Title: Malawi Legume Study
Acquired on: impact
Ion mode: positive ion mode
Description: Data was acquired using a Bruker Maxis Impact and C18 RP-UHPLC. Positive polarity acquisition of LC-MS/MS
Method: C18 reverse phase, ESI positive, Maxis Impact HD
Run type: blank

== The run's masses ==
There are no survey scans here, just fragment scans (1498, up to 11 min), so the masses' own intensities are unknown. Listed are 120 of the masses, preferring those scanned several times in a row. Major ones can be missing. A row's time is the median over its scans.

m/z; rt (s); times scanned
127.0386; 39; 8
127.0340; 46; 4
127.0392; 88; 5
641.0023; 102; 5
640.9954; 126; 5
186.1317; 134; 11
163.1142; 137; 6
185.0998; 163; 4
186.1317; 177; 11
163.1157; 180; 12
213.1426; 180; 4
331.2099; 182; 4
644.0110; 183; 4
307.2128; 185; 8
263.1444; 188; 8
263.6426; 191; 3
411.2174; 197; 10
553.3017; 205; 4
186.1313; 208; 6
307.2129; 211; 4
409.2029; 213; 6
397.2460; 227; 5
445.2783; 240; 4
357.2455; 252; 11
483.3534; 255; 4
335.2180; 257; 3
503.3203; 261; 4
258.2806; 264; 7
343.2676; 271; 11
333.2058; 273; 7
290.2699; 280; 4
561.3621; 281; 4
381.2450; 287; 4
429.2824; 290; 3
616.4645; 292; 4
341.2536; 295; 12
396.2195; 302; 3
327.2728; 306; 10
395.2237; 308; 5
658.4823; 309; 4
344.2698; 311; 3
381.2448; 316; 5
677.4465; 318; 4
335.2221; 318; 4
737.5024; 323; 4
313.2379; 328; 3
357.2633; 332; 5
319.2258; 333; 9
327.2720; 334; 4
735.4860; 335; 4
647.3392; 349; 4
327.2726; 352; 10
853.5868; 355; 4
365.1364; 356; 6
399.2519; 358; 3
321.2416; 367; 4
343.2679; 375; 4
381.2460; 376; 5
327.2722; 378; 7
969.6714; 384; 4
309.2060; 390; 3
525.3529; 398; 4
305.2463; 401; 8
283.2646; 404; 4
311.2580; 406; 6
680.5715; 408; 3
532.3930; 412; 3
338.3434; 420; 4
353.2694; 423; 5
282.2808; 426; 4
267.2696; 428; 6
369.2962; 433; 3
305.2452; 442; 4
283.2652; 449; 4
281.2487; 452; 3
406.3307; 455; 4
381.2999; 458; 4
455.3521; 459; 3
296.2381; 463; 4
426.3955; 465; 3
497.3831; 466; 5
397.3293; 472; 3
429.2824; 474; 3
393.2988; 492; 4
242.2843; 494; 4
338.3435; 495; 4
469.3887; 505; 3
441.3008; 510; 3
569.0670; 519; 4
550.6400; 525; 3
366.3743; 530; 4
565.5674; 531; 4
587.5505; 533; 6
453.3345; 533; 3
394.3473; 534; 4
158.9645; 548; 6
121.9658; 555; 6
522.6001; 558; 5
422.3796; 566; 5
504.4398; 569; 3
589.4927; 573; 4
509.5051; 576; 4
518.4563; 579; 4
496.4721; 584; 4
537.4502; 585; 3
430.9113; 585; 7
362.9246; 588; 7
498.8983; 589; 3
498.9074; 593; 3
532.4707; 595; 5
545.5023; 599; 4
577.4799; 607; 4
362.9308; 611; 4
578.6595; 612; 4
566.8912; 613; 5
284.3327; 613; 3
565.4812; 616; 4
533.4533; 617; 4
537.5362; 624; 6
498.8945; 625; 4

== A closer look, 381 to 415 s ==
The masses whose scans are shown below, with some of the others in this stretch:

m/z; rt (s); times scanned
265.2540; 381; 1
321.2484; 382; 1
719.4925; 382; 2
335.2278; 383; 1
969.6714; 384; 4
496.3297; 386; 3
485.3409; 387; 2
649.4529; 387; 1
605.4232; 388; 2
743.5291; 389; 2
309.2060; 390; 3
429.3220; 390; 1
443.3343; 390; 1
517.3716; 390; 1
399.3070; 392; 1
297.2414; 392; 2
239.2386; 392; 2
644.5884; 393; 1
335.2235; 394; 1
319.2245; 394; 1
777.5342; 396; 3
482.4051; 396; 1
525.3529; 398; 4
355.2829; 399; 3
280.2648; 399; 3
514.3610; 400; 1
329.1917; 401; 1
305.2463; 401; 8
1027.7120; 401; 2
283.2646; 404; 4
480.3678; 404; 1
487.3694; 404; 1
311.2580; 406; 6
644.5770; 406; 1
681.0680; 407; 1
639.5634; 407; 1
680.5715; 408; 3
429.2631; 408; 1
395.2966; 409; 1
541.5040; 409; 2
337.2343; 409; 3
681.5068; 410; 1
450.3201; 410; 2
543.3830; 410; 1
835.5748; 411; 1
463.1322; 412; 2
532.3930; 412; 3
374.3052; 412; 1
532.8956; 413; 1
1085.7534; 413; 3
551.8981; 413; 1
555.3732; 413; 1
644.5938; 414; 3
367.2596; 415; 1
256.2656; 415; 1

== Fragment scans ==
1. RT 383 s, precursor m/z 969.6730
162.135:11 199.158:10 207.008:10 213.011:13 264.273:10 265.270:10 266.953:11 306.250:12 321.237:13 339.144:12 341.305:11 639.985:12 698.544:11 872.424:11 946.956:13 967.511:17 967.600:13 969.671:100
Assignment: Ion formula C48H98NaO17+; adduct and structure open. This ion alone may not settle the call.

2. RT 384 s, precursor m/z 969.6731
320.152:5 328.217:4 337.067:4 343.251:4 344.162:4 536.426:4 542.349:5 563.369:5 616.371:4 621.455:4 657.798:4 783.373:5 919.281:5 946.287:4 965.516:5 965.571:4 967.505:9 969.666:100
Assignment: Ion formula C48H98NaO17+; adduct and structure open. This ion alone may not settle the call.

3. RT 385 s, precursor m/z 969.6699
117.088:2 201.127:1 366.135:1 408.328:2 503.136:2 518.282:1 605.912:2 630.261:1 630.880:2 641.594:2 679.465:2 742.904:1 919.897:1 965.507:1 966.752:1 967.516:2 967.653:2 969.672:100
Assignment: Ion formula C48H98NaO17+; adduct and structure open. This ion alone may not settle the call.

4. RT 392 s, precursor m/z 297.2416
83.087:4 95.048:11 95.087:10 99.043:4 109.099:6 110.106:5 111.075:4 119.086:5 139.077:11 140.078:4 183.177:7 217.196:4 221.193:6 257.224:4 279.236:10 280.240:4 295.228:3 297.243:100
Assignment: Best ion formula, uncertain: C18H33O3+.

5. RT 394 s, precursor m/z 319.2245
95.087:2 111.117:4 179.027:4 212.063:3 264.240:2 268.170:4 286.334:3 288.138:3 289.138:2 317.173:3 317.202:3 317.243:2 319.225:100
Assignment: Best ion formula, uncertain: C18H32NaO3+. This ion alone may not settle the call.

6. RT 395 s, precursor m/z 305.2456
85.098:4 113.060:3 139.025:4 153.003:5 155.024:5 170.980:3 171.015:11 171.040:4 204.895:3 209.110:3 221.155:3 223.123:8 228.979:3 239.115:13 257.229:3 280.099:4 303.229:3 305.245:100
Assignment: Ion formula C18H34NaO2+; adduct and structure open. This ion alone may not settle the call.

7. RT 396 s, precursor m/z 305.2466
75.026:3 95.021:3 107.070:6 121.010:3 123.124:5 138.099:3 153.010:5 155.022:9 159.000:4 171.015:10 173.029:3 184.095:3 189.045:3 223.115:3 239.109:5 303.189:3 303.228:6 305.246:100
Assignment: Best ion formula, uncertain: C18H34NaO2+. This ion alone may not settle the call.

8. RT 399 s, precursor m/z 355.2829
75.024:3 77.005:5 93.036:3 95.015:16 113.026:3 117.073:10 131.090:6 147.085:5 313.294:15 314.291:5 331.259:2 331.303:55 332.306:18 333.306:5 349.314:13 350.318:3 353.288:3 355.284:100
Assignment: Ion formula C21H39O4+; adduct and structure open. A better scan would help confirm this.

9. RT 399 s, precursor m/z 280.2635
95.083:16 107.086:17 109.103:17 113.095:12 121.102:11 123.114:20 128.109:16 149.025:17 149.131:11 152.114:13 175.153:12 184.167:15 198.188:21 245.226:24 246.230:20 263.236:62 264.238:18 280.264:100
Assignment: A weak lead: FA 18:2 amide, C18H33NO, [M+H]+.

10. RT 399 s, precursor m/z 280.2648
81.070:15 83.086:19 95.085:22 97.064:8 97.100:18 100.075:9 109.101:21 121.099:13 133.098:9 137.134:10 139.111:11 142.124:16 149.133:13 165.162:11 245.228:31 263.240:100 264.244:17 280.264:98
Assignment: Best ion formula, uncertain: C18H34NO+. (p = 0.87).
Peaks: m/z 280.264 precursor; m/z 245.228 C18H29+ (loss of H2O + NH3); m/z 149.133 C11H17+; m/z 142.124 C8H16NO+; m/z 139.111 C9H15O+; m/z 137.134 C10H17+; m/z 109.101 C8H13+; m/z 100.075 C5H10NO+; m/z 97.100 C7H13+; m/z 97.064 C6H9O+; m/z 95.085 C7H11+; m/z 83.086 C6H11+; m/z 81.070 C6H9+

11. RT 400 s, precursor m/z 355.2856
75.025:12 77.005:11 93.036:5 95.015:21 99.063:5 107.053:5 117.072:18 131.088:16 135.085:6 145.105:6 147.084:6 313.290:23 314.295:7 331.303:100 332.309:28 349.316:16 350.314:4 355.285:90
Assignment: Ion formula C21H39O4+; adduct and structure open. A better scan would help confirm this. Much of the strong signal is not assigned to this ion.

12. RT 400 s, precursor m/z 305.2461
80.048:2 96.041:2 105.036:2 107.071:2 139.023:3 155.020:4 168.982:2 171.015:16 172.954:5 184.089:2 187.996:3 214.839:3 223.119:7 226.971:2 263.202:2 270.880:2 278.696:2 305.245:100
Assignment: Best ion formula, uncertain: C18H34NaO2+. This ion alone may not settle the call.

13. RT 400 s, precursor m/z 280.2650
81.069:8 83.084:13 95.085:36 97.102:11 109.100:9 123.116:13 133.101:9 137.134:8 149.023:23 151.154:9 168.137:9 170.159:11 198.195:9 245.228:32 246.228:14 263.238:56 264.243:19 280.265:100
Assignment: Best ion formula, uncertain: C18H34NO+. (p = 0.87).
Peaks: m/z 280.265 precursor; m/z 263.238 C18H31O+ (loss of NH3); m/z 245.228 C18H29+ (loss of H2O + NH3); m/z 133.101 C10H13+; m/z 123.116 C9H15+; m/z 97.102 C7H13+; m/z 95.085 C7H11+; m/z 81.069 C6H9+

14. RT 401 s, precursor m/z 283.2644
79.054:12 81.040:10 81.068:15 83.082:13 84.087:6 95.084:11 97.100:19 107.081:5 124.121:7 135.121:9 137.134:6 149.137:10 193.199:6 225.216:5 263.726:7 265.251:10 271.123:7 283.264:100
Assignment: A weak lead: FA 18:1, C18H34O2, [M+H]+.

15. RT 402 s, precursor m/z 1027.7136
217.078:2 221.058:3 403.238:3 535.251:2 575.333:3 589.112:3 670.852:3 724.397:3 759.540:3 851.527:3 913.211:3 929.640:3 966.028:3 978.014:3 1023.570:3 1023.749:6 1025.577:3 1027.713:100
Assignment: Best ion formula, uncertain: C51H104NaO18+. This ion alone may not settle the call.

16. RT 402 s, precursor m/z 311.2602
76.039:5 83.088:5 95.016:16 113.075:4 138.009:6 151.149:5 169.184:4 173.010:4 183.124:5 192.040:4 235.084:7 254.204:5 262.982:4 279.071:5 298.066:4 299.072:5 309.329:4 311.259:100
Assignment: Best ion formula, uncertain: C19H35O3+. A better scan would help confirm this.

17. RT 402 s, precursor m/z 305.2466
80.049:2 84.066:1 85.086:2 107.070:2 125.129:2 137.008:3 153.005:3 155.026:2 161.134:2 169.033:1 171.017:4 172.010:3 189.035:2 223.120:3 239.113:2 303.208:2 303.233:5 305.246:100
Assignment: Appears at about the same time as scan 14, and the two masses fit one molecule, C18H34O2, as [M+H]+ there and [M+Na]+ here. The ion is then C18H34NaO2+.

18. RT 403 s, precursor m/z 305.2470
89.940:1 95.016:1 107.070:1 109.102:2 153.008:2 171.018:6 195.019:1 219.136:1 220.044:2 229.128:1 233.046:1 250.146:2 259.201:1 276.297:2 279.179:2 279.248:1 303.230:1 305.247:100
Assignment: Appears at about the same time as scan 14, and the two masses fit one molecule, C18H34O2, as [M+H]+ there and [M+Na]+ here. The ion is then C18H34NaO2+.

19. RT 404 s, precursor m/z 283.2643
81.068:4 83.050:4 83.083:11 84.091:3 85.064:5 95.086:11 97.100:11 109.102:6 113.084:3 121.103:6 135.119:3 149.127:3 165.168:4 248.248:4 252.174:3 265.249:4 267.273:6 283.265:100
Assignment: Ion formula C18H35O2+; adduct and structure open.

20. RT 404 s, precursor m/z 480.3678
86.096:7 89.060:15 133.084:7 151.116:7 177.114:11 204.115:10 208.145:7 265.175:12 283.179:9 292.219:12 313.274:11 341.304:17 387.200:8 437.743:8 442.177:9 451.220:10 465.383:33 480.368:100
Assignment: Small ions: 89.060 C4H9O2+, 86.096 C5H12N+. Commonly read as 89.060 (polyethylene glycol unit), 86.096 (leucine or isoleucine immonium), though other structures fit.

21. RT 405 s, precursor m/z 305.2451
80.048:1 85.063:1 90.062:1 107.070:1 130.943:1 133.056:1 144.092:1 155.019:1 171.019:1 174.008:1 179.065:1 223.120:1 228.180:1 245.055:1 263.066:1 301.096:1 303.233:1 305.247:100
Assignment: Appears at about the same time as scan 14, and together they fit one molecule, C18H34O2, as [M+H]+ there and [M+Na]+ here. The ion is then C18H34NaO2+.

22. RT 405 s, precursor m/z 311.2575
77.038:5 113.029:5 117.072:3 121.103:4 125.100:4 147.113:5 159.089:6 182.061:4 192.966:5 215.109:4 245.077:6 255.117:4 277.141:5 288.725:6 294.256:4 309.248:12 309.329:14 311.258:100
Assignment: Ion formula C19H35O3+; adduct and structure open. A better scan would help confirm this.

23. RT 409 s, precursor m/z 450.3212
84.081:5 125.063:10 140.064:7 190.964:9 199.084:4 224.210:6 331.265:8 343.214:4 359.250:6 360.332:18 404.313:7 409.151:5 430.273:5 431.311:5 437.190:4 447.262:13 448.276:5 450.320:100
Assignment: Small ions: 84.081 C5H10N+. Commonly read as 84.081 (lysine or pipecolate immonium), though other structures fit.

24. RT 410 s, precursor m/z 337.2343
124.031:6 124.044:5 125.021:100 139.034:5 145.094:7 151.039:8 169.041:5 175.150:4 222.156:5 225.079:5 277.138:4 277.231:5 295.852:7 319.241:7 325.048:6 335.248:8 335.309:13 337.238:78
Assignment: Best ion formula, uncertain: C18H34NaO4+. (p = 0.69).
Peaks: m/z 337.238 precursor; m/z 175.150 C13H19+; m/z 125.021 C4H6NaO3+

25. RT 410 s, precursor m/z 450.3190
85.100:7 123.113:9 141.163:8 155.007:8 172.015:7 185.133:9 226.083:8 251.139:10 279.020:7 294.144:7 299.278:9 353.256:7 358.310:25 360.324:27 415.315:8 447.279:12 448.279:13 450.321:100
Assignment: Small ions: 141.163 C10H21+, 85.100 C6H13+.

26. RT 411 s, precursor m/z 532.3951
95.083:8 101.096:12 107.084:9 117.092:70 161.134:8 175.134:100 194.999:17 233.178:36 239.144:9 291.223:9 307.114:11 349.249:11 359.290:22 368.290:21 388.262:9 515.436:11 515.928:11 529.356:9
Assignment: Small ions: 161.134 C12H17+.

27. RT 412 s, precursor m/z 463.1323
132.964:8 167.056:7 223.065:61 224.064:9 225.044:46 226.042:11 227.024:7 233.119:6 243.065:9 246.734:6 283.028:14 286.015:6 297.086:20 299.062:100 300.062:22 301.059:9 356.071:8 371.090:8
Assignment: Likely siloxane background ion. (p = 0.92)

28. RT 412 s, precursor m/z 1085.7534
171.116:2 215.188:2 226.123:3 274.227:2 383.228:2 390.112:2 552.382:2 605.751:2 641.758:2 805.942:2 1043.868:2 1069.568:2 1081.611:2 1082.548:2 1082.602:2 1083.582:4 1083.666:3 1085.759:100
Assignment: Ion formula C54H110NaO19+; adduct and structure open. This ion alone may not settle the call.

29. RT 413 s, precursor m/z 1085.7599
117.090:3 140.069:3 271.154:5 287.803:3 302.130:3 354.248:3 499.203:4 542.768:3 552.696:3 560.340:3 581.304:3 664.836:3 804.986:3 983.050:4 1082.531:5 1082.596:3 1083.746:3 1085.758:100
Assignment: Best ion formula, uncertain: C54H110NaO19+. This ion alone may not settle the call.

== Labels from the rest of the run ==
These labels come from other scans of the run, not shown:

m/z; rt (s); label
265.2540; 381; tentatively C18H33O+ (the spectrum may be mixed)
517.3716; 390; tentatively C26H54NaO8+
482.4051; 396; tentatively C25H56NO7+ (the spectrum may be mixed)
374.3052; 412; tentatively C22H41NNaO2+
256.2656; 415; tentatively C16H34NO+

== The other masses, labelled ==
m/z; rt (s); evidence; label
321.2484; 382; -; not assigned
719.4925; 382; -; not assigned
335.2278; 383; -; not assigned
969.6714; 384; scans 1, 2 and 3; probably C48H98NaO17+
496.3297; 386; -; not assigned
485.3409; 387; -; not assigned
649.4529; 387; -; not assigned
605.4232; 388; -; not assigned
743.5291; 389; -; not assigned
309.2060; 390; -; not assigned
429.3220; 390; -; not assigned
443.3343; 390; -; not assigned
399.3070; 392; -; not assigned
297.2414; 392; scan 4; tentatively C18H33O3+
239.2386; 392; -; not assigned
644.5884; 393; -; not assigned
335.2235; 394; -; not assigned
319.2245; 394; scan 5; tentatively C18H32NaO3+
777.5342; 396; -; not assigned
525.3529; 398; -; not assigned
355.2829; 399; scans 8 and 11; probably C21H39O4+
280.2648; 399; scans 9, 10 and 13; tentatively FA 18:2 amide, C18H33NO [M+H]+
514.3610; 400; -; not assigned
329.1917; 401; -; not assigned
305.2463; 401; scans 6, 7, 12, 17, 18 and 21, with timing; probably [M+Na]+ of the molecule that gives 283.2646 (tentatively FA 18:1)
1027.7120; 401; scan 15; tentatively C51H104NaO18+
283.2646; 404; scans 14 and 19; tentatively FA 18:1, C18H34O2 [M+H]+
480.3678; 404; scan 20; not assigned
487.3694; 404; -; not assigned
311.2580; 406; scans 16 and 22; tentatively C19H35O3+
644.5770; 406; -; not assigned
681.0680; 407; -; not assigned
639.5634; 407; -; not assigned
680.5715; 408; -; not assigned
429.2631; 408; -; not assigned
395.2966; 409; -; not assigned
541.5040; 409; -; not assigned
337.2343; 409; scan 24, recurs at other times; tentatively C18H34NaO4+ (perhaps background, or a peak's tail)
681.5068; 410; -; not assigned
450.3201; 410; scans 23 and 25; not assigned
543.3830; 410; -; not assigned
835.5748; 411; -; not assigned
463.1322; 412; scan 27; probably a siloxane background ion
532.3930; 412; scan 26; not assigned
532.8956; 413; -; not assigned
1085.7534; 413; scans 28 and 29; probably C54H110NaO19+
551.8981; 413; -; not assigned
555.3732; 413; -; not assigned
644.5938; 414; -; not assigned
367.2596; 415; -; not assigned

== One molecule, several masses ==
- At 404 s, 2 masses probably come from one molecule, tentatively FA 18:1 (C18H34O2): 283.2646 [M+H]+ and 305.2463 [M+Na]+.